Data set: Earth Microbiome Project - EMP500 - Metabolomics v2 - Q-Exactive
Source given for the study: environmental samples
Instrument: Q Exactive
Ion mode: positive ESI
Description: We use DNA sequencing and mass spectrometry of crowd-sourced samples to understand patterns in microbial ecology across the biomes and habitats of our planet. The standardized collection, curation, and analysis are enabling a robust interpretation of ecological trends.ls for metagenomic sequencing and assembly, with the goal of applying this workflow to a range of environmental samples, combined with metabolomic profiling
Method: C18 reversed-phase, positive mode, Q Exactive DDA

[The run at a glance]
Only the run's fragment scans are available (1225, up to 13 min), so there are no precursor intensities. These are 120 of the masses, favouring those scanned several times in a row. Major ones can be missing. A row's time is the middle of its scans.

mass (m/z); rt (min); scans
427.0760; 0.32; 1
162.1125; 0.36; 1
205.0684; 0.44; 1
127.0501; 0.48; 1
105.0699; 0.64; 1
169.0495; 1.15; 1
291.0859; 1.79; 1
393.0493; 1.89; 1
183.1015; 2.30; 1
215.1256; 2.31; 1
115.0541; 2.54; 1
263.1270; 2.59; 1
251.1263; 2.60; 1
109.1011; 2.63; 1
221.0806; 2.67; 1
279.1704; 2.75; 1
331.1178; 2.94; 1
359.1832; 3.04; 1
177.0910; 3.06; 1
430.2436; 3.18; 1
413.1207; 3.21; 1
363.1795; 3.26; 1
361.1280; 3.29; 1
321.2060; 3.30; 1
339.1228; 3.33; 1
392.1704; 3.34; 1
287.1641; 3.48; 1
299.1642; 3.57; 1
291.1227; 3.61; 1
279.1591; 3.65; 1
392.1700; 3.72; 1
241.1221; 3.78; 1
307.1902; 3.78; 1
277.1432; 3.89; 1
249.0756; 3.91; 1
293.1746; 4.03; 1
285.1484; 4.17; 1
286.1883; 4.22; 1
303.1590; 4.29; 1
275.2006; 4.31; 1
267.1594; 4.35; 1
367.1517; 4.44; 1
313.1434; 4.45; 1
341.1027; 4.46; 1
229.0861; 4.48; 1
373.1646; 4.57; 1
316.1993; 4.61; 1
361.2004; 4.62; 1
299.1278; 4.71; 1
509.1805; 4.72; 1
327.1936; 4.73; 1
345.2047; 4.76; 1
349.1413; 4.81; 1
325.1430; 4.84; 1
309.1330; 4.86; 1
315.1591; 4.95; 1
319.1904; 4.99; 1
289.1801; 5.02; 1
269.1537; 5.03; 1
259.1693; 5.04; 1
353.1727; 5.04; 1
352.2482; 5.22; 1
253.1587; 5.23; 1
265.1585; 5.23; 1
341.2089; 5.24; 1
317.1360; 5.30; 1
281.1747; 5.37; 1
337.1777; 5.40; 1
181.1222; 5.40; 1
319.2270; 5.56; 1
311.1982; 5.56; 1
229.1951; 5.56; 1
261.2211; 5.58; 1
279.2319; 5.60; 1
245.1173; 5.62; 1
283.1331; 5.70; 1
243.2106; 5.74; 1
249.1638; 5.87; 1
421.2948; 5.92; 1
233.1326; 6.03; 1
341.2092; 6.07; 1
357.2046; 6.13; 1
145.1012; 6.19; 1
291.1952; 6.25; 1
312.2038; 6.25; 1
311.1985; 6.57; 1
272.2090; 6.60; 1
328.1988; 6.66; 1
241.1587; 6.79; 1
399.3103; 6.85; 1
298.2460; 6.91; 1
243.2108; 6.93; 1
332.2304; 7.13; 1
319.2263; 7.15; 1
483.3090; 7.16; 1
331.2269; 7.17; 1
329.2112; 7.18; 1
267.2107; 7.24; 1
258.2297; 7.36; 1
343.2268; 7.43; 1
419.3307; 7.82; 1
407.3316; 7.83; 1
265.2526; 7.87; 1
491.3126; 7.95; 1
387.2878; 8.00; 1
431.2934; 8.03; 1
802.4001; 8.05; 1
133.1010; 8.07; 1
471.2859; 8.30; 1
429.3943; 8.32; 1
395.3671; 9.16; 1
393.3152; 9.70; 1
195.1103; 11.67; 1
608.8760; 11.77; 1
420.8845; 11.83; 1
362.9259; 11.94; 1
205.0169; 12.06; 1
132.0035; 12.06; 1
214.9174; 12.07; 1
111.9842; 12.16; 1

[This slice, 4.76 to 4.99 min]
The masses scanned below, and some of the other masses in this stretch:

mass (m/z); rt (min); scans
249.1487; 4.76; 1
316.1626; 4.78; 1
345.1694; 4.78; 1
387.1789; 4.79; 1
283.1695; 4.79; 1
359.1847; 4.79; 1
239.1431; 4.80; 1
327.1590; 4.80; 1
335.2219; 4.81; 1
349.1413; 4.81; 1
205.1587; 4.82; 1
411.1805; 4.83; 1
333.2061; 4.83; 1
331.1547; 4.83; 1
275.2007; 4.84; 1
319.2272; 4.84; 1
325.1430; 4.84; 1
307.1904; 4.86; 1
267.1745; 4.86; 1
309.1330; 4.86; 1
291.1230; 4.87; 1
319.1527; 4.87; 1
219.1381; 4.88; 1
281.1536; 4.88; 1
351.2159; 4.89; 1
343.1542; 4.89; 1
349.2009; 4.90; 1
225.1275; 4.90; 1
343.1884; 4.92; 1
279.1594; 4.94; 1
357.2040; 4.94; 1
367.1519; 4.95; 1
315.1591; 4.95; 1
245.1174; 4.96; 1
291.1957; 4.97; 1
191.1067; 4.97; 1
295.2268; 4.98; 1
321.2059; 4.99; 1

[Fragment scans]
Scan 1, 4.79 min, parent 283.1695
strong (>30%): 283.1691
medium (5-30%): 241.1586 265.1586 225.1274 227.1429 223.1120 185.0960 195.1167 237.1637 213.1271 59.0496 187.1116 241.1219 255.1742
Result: Composition C19H23O2+; not identified further.
Peak assignments:
  283.1691 precursor
  265.1586 C19H21O+ loss of H2O
  255.1742 C18H23O+ loss of CO
  241.1586 C17H21O+ loss of C2H2O
  241.1219 C16H17O2+ loss of C3H6
  237.1637 C18H21+ loss of CH2O2
  227.1429 C16H19O+ loss of C3H4O
  225.1274 C16H17O+ loss of C3H6O
  223.1120 C16H15O+ loss of C3H8O
  213.1271 C15H17O+ loss of C4H6O
  195.1167 C15H15+ loss of C4H8O2
  187.1116 C13H15O+ loss of C6H8O
  185.0960 C13H13O+ loss of C6H10O
  59.0496 C3H7O+

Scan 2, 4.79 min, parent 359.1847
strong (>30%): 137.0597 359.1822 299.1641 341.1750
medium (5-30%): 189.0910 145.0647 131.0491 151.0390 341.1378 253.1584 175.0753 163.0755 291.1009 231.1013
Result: Composition C21H27O5+; not identified further.
Peak assignments:
  359.1822 precursor
  341.1750 C21H25O4+ loss of H2O
  299.1641 C19H23O3+ loss of C2H4O2
  253.1584 C18H21O+ loss of C3H6O4
  231.1013 C14H15O3+ loss of C7H12O2
  189.0910 C12H13O2+ loss of C9H14O3
  175.0753 C11H11O2+ loss of C10H16O3
  163.0755 C10H11O2+ loss of C11H16O3
  151.0390 C8H7O3+
  145.0647 C10H9O+
  137.0597 C8H9O2+
  131.0491 C9H7O+

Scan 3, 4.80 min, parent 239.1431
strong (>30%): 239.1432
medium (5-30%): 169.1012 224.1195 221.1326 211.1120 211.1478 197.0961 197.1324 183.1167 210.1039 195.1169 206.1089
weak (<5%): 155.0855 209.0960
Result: Composition C17H19O+; not identified further.
Peak assignments:
  239.1432 precursor
  224.1195 C16H16O+•
  221.1326 C17H17+ loss of H2O
  211.1478 C16H19+ loss of CO
  211.1120 C15H15O+ loss of C2H4
  210.1039 C15H14O+•
  209.0960 C15H13O+ loss of C2H6
  206.1089 C16H14+•
  197.1324 C15H17+ loss of C2H2O
  197.0961 C14H13O+ loss of C3H6
  195.1169 C15H15+ loss of C2H4O
  183.1167 C14H15+ loss of C3H4O
  169.1012 C13H13+ loss of C4H6O
  155.0855 C12H11+ loss of C5H8O

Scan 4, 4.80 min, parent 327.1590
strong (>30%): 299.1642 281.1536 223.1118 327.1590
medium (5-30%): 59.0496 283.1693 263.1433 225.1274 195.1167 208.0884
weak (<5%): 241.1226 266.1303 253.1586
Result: Composition C20H23O4+; not identified further.
Peak assignments:
  327.1590 precursor
  299.1642 C19H23O3+ loss of CO
  283.1693 C19H23O2+ loss of CO2
  281.1536 C19H21O2+ loss of CH2O2
  263.1433 C19H19O+ loss of CH2O2 + H2O
  225.1274 C16H17O+ loss of C4H6O3
  223.1118 C16H15O+ loss of C4H8O3
  195.1167 C15H15+ loss of C5H8O4
  59.0496 C3H7O+

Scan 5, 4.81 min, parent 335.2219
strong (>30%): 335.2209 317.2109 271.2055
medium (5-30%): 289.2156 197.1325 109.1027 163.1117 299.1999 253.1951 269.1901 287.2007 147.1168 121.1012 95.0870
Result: Ion C20H31O4+, likely [M+H]+ of C20H30O4; structure open.
Candidates for C20H30O4 [M+H]+, with the chance of each:
  C=CC1(C)CC(O)C2(CCC3C(C)(C(=O)O)CCCC3(C)C2=O)C1, p=9%
  8alpha-8-Hydroxy-12-oxo-13-abieten-18-oic acid, CC(C)C1=CC2(O)CCC3C(C)(C(=O)O)CCCC3(C)C2CC1=O, p=7%
  not listed, p=84%
Peak assignments:
  335.2209 precursor
  317.2109 C20H29O3+ loss of H2O
  299.1999 C20H27O2+ loss of 2 H2O
  289.2156 C19H29O2+ loss of CH2O2
  287.2007 C19H27O2+ loss of CH4O2
  271.2055 C19H27O+ loss of CH2O2 + H2O
  269.1901 C19H25O+
  253.1951 C19H25+
  163.1117 C11H15O+ loss of C9H16O3

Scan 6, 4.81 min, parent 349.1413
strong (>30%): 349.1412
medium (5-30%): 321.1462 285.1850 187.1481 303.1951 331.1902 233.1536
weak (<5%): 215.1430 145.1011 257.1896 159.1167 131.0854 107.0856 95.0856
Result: Composition C20H22NaO4+; not identified further. Another ion of the same compound would help confirm this.
Peak assignments:
  349.1412 precursor
  321.1462 C19H22NaO3+ loss of CO
  215.1430 C15H19O+ loss of C5H3NaO3
  187.1481 C14H19+ loss of C6H3NaO4
  107.0856 C8H11+
  95.0856 C7H11+

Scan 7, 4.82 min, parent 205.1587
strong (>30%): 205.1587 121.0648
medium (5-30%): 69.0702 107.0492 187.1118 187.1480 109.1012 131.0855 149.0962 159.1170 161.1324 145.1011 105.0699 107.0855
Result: Composition C14H21O+; not identified further.
Peak assignments:
  205.1587 precursor
  187.1480 C14H19+ loss of H2O
  161.1324 C12H17+ loss of C2H4O
  149.0962 C10H13O+ loss of C4H8
  121.0648 C8H9O+ loss of C6H12
  109.1012 C8H13+ loss of C6H8O
  107.0855 C8H11+ loss of C6H10O
  107.0492 C7H7O+ loss of C7H14
  105.0699 C8H9+ loss of C6H12O
  69.0702 C5H9+ loss of C9H12O

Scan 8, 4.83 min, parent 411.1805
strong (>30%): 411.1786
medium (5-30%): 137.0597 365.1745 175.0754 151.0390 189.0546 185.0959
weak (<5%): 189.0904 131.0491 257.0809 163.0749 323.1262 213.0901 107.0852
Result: Composition C24H27O6+; not identified further.
Peak assignments:
  411.1786 precursor
  365.1745 C23H25O4+ loss of CH2O2
  257.0809 C15H13O4+ loss of C9H14O2
  213.0901 C14H13O2+ loss of C10H14O4
  189.0904 C12H13O2+
  189.0546 C11H9O3+
  185.0959 C13H13O+
  175.0754 C11H11O2+
  163.0749 C10H11O2+
  151.0390 C8H7O3+
  137.0597 C8H9O2+
  131.0491 C9H7O+
  107.0852 C8H11+

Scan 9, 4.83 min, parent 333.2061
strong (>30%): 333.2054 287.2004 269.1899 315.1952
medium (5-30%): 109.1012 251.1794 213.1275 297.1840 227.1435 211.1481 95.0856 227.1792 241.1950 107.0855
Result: Composition C20H29O4+; not identified further.
Peak assignments:
  333.2054 precursor
  315.1952 C20H27O3+ loss of H2O
  297.1840 C20H25O2+ loss of 2 H2O
  287.2004 C19H27O2+ loss of CH2O2
  269.1899 C19H25O+ loss of CH2O2 + H2O
  251.1794 C19H23+
  241.1950 C18H25+ loss of C2H4O4
  227.1792 C17H23+ loss of C3H6O4
  227.1435 C16H19O+ loss of C4H10O3
  213.1275 C15H17O+ loss of C5H12O3
  211.1481 C16H19+ loss of C4H10O4
  109.1012 C8H13+
  107.0855 C8H11+
  95.0856 C7H11+

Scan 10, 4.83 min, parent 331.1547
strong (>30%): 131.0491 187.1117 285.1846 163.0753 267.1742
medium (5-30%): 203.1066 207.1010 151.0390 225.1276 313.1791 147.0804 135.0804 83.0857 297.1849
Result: Best ion formula, uncertain: C19H23O5+. Possibly formed in the source.
Peak assignments:
  225.1276 C16H17O+ loss of C3H6O4
  207.1010 C12H15O3+ loss of C7H8O2
  203.1066 C13H15O2+ loss of C6H8O3
  187.1117 C13H15O+ loss of C6H8O4
  163.0753 C10H11O2+ loss of C9H12O3
  151.0390 C8H7O3+ loss of C11H16O2
  147.0804 C10H11O+ loss of C9H12O4
  135.0804 C9H11O+ loss of C10H12O4
  131.0491 C9H7O+
  83.0857 C6H11+

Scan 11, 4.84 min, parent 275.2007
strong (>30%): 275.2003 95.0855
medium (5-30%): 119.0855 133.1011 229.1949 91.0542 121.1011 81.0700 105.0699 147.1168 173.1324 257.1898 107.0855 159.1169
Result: Composition C18H27O2+; not identified further.
Peak assignments:
  275.2003 precursor
  257.1898 C18H25O+ loss of H2O
  229.1949 C17H25+ loss of CH2O2
  173.1324 C13H17+ loss of C5H10O2
  119.0855 C9H11+ loss of C9H16O2
  107.0855 C8H11+ loss of C10H16O2
  105.0699 C8H9+ loss of C10H18O2
  95.0855 C7H11+ loss of C11H16O2
  91.0542 C7H7+ loss of C11H20O2
  81.0700 C6H9+ loss of C12H18O2

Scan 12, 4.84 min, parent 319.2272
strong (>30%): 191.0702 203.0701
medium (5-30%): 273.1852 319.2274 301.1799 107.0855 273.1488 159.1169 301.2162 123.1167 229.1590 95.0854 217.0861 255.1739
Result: Ion C20H31O3+, likely [M+H]+ of C20H30O3; structure open.
Candidates for C20H30O3 [M+H]+, with the chance of each:
  7alpha-Hydroxykaur-16-en-19-oic acid, C=C1CC23CC1CCC2C1(C)CCCC(C)(C(=O)O)C1CC3O, p=8%
  Isosteviol, CC12CCC3C(CCC4C(C)(C(=O)O)CCCC34C)(CC1=O)C2, p=5%
  14-deoxycrassin, C=C1C(=O)OC2CC1CCC(C)=CCCC(C)=CCCC2(C)O, p=5%
  Steviol, C=C1CC23CCC4C(C)(C(=O)O)CCCC4(C)C2CCC1(O)C3, p=4%
  not listed, p=78%
Peak assignments:
  319.2274 precursor
  301.2162 C20H29O2+ loss of H2O
  273.1852 C18H25O2+ loss of C2H6O
  255.1739 C18H23O+
  229.1590 C16H21O+ loss of C4H10O2
  191.0702 C11H11O3+ loss of C9H20
  123.1167 C9H15+ loss of C11H16O3
  107.0855 C8H11+
  95.0854 C7H11+

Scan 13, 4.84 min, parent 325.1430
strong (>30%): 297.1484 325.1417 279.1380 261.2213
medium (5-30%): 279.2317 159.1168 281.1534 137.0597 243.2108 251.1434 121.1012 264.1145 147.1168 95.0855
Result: Best ion formula, uncertain: C20H21O4+.
Peak assignments:
  325.1417 precursor
  297.1484 C19H21O3+ loss of CO
  281.1534 C19H21O2+ loss of CO2
  279.1380 C19H19O2+ loss of CH2O2
  251.1434 C18H19O+ loss of C2H2O3
  137.0597 C8H9O2+ loss of C12H12O2
  95.0855 C7H11+

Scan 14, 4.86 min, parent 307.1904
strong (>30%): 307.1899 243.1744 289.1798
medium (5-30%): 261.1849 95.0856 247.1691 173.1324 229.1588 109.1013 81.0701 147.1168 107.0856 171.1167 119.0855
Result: Composition C18H27O4+; not identified further.
Peak assignments:
  307.1899 precursor
  289.1798 C18H25O3+ loss of H2O
  261.1849 C17H25O2+ loss of CH2O2
  247.1691 C16H23O2+ loss of C2H4O2
  243.1744 C17H23O+ loss of CH2O2 + H2O
  229.1588 C16H21O+ loss of C2H6O3
  173.1324 C13H17+ loss of C5H10O4
  171.1167 C13H15+ loss of C5H12O4
  119.0855 C9H11+ loss of C9H16O4
  109.1013 C8H13+ loss of C10H14O4
  107.0856 C8H11+
  95.0856 C7H11+
  81.0701 C6H9+

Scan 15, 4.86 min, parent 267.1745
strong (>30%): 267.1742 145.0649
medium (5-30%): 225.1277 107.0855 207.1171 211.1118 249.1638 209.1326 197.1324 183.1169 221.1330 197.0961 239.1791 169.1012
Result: Composition C19H23O+; not identified further.
Peak assignments:
  267.1742 precursor
  249.1638 C19H21+ loss of H2O
  239.1791 C18H23+ loss of CO
  225.1277 C16H17O+ loss of C3H6
  221.1330 C17H17+ loss of C2H6O
  211.1118 C15H15O+ loss of C4H8
  209.1326 C16H17+ loss of C3H6O
  207.1171 C16H15+ loss of C3H8O
  197.1324 C15H17+ loss of C4H6O
  197.0961 C14H13O+ loss of C5H10
  183.1169 C14H15+ loss of C5H8O
  169.1012 C13H13+ loss of C6H10O
  145.0649 C10H9O+ loss of C9H14
  107.0855 C8H11+ loss of C11H12O

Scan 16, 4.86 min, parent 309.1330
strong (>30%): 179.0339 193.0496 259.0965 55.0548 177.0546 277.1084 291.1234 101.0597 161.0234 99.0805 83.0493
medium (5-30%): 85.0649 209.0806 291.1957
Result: Ion C16H21O6+, likely [M+H]+ of C16H20O6; structure open.
Peak assignments:
  291.1234 C16H19O5+ loss of H2O
  259.0965 C15H15O4+
  209.0806 C11H13O4+ loss of C5H8O2
  193.0496 C10H9O4+ loss of C6H12O2
  179.0339 C9H7O4+ loss of C7H14O2
  177.0546 C10H9O3+ loss of C6H12O3
  161.0234 C9H5O3+ loss of C7H16O3
  101.0597 C5H9O2+
  99.0805 C6H11O+
  85.0649 C5H9O+
  83.0493 C5H7O+
  55.0548 C4H7+

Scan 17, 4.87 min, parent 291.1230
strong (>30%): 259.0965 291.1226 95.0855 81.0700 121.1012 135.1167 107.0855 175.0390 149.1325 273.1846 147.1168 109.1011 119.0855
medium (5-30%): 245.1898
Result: Elutes with scan 16, and the two masses fit one molecule, C16H20O6, as [M+H]+ there and [M+H-H2O]+ here. That would make the ion C16H19O5+.
Peak assignments:
  291.1226 precursor
  259.0965 C15H15O4+ loss of CH4O
  175.0390 C10H7O3+ loss of C6H12O2
  135.1167 C10H15+ loss of C6H4O5
  119.0855 C9H11+ loss of C7H8O5
  109.1011 C8H13+ loss of C8H6O5
  107.0855 C8H11+ loss of C8H8O5
  95.0855 C7H11+ loss of C9H8O5
  81.0700 C6H9+

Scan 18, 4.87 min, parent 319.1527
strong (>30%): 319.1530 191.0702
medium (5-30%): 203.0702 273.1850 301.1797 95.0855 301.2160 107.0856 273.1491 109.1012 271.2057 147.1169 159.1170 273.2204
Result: Ion C18H23O5+, likely [M+H]+ of C18H22O5; structure open.
Peak assignments:
  319.1530 precursor
  273.1491 C17H21O3+ loss of CH2O2
  203.0702 C12H11O3+ loss of C6H12O2
  191.0702 C11H11O3+ loss of C7H12O2
  109.1012 C8H13+
  107.0856 C8H11+
  95.0855 C7H11+

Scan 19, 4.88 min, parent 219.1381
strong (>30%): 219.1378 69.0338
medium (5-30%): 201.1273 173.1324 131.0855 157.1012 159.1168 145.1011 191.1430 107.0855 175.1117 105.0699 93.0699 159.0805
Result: Composition C14H19O2+; not identified further.
Peak assignments:
  219.1378 precursor
  201.1273 C14H17O+ loss of H2O
  191.1430 C13H19O+ loss of CO
  175.1117 C12H15O+ loss of C2H4O
  173.1324 C13H17+ loss of CH2O2
  159.0805 C11H11O+ loss of C3H8O
  157.1012 C12H13+ loss of C2H6O2
  107.0855 C8H11+ loss of C6H8O2
  105.0699 C8H9+ loss of C6H10O2
  93.0699 C7H9+ loss of C7H10O2
  69.0338 C4H5O+ loss of C10H14O

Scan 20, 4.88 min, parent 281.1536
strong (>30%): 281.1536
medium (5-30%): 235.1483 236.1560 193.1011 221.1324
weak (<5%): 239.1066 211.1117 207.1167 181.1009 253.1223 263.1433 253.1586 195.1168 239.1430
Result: Composition C19H21O2+; not identified further.
Peak assignments:
  281.1536 precursor
  263.1433 C19H19O+ loss of H2O
  253.1586 C18H21O+ loss of CO
  253.1223 C17H17O2+ loss of C2H4
  239.1430 C17H19O+ loss of C2H2O
  239.1066 C16H15O2+ loss of C3H6
  236.1560 C18H20+•
  235.1483 C18H19+ loss of CH2O2
  221.1324 C17H17+ loss of C2H4O2
  211.1117 C15H15O+ loss of C4H6O
  207.1167 C16H15+ loss of C3H6O2
  195.1168 C15H15+ loss of C4H6O2
  193.1011 C15H13+ loss of C4H8O2
  181.1009 C14H13+ loss of C5H8O2

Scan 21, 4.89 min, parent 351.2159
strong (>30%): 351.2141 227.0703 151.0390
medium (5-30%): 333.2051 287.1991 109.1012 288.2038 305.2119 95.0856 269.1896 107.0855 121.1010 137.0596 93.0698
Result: Losses from the precursor: H2O to 333.2051, CH2O2 + H2O to 287.1991. Low-mass fragments fit 137.0596 C8H9O2+, 109.1012 C8H13+, 107.0855 C8H11+, 95.0856 C7H11+, 93.0698 C7H9+.

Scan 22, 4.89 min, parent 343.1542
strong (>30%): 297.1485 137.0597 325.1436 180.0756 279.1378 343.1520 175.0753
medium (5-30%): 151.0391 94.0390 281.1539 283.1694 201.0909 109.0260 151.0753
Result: Composition C20H23O5+; not identified further.
Peak assignments:
  343.1520 precursor
  325.1436 C20H21O4+ loss of H2O
  297.1485 C19H21O3+ loss of CH2O2
  281.1539 C19H21O2+ loss of CH2O3
  279.1378 C19H19O2+ loss of CH2O2 + H2O
  201.0909 C13H13O2+ loss of C7H10O3
  175.0753 C11H11O2+ loss of C9H12O3
  151.0753 C9H11O2+ loss of C11H12O3
  151.0391 C8H7O3+ loss of C12H16O2
  137.0597 C8H9O2+

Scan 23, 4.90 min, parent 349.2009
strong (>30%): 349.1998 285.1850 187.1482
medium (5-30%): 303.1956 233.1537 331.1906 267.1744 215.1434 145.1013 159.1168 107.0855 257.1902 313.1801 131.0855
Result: Ion C20H29O5+, likely [M+H]+ of C20H28O5; structure open.
Peak assignments:
  349.1998 precursor
  331.1906 C20H27O4+ loss of H2O
  313.1801 C20H25O3+ loss of 2 H2O
  303.1956 C19H27O3+ loss of CH2O2
  285.1850 C19H25O2+ loss of CH2O2 + H2O
  267.1744 C19H23O+
  257.1902 C18H25O+ loss of C2H4O4
  233.1537 C15H21O2+ loss of C5H8O3
  215.1434 C15H19O+ loss of C5H10O4
  187.1482 C14H19+ loss of C6H10O5
  107.0855 C8H11+

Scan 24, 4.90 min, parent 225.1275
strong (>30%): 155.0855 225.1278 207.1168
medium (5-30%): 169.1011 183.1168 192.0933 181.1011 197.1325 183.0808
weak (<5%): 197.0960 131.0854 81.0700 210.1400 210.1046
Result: Composition C16H17O+; not identified further.
Peak assignments:
  225.1278 precursor
  207.1168 C16H15+ loss of H2O
  197.1325 C15H17+ loss of CO
  197.0960 C14H13O+ loss of C2H4
  192.0933 C15H12+•
  183.1168 C14H15+ loss of C2H2O
  183.0808 C13H11O+ loss of C3H6
  181.1011 C14H13+ loss of C2H4O
  169.1011 C13H13+ loss of C3H4O
  155.0855 C12H11+ loss of C4H6O
  81.0700 C6H9+ loss of C10H8O

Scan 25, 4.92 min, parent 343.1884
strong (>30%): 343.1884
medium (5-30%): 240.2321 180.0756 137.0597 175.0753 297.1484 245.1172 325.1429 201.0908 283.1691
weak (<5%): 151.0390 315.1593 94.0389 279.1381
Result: Ion C19H28NaO4+, likely [M+Na]+ of C19H28O4; structure open. Another ion of the same compound would help confirm this.
Peak assignments:
  343.1884 precursor
  283.1691 C19H23O2+
  245.1172 C15H17O3+
  201.0908 C13H13O2+
  175.0753 C11H11O2+ loss of C8H17NaO2
  151.0390 C8H7O3+ loss of C11H21NaO
  137.0597 C8H9O2+

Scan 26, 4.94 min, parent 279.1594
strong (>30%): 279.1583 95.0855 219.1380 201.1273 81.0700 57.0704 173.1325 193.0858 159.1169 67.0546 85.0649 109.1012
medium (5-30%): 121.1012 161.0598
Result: Best ion formula, uncertain: C16H23O4+. A better scan would help confirm this.
Peak assignments:
  279.1583 precursor
  219.1380 C14H19O2+ loss of C2H4O2
  201.1273 C14H17O+ loss of C2H6O3
  193.0858 C11H13O3+ loss of C5H10O
  173.1325 C13H17+ loss of C3H6O4
  161.0598 C10H9O2+ loss of C6H14O2
  109.1012 C8H13+ loss of C8H10O4
  95.0855 C7H11+ loss of C9H12O4
  85.0649 C5H9O+ loss of C11H14O3
  81.0700 C6H9+ loss of C10H14O4
  67.0546 C5H7+
  57.0704 C4H9+

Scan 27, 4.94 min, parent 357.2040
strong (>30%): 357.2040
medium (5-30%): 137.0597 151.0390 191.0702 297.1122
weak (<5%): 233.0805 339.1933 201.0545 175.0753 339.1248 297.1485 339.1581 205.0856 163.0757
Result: Best ion formula, uncertain: C20H30NaO4+.
Peak assignments:
  357.2040 precursor
  339.1933 C20H28NaO3+ loss of H2O
  205.0856 C12H13O3+ loss of C8H17NaO
  191.0702 C11H11O3+ loss of C9H19NaO
  175.0753 C11H11O2+ loss of C9H19NaO2
  163.0757 C10H11O2+ loss of C10H19NaO2
  151.0390 C8H7O3+
  137.0597 C8H9O2+

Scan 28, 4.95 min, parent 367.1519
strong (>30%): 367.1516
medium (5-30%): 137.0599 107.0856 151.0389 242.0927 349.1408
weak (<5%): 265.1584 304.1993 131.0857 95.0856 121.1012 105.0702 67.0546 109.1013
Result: Best ion formula, uncertain: C20H24NaO5+.
Peak assignments:
  367.1516 precursor
  349.1408 C20H22NaO4+ loss of H2O
  265.1584 C19H21O+ loss of CH3NaO4
  242.0927 C15H14O3+•
  151.0389 C8H7O3+
  137.0599 C8H9O2+
  109.1013 C8H13+
  107.0856 C8H11+
  105.0702 C8H9+
  95.0856 C7H11+
  67.0546 C5H7+

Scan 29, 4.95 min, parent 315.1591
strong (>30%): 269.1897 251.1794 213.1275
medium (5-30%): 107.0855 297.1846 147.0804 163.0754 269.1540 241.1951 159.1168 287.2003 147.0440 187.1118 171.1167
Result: Composition C19H23O4+; not identified further. A better scan would help confirm this.
Peak assignments:
  269.1540 C18H21O2+ loss of CH2O2
  213.1275 C15H17O+ loss of C4H6O3
  187.1118 C13H15O+ loss of C6H8O3
  171.1167 C13H15+ loss of C6H8O4
  163.0754 C10H11O2+ loss of C9H12O2
  147.0804 C10H11O+ loss of C9H12O3
  147.0440 C9H7O2+ loss of C10H16O2
  107.0855 C8H11+

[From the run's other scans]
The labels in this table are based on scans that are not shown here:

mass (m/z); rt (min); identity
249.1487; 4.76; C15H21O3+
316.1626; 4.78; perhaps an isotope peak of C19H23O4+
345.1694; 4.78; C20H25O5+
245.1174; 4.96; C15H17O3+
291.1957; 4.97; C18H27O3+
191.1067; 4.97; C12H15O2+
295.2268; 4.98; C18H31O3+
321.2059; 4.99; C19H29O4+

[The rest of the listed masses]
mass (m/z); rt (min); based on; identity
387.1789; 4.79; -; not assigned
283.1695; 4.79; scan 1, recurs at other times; C19H23O2+ (perhaps background, or a peak's tail)
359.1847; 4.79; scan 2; C21H27O5+
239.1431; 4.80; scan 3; C17H19O+
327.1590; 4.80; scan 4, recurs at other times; C20H23O4+ (perhaps background, or a peak's tail)
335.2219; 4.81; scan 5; probably C20H30O4 [M+H]+
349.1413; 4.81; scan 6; probably C20H22NaO4+
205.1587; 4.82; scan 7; C14H21O+
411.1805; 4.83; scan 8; C24H27O6+
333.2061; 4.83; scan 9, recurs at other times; C20H29O4+ (perhaps background, or a peak's tail)
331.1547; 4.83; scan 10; tentatively C19H23O5+
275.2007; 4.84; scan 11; C18H27O2+
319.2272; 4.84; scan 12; probably C20H30O3 [M+H]+
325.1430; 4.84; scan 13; tentatively C20H21O4+
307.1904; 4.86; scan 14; C18H27O4+
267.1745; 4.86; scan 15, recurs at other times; C19H23O+ (perhaps background, or a peak's tail)
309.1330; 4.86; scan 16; probably C16H20O6 [M+H]+
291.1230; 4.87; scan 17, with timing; probably [M+H-H2O]+ of the molecule that gives 309.1330 (C16H20O6)
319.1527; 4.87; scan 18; probably C18H22O5 [M+H]+
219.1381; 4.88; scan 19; C14H19O2+
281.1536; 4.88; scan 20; C19H21O2+
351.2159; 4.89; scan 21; not assigned
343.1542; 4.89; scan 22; C20H23O5+
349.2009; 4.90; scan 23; probably C20H28O5 [M+H]+
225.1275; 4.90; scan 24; C16H17O+
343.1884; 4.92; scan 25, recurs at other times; probably C19H28O4 [M+Na]+ (perhaps background, or a peak's tail)
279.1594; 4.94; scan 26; tentatively C16H23O4+
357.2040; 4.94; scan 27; tentatively C20H30NaO4+
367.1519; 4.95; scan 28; tentatively C20H24NaO5+
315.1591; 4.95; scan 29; probably C19H23O4+

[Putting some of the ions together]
- At 4.86 min, 2 masses probably come from one molecule, C16H20O6: 309.1330 [M+H]+ and 291.1230 [M+H-H2O]+.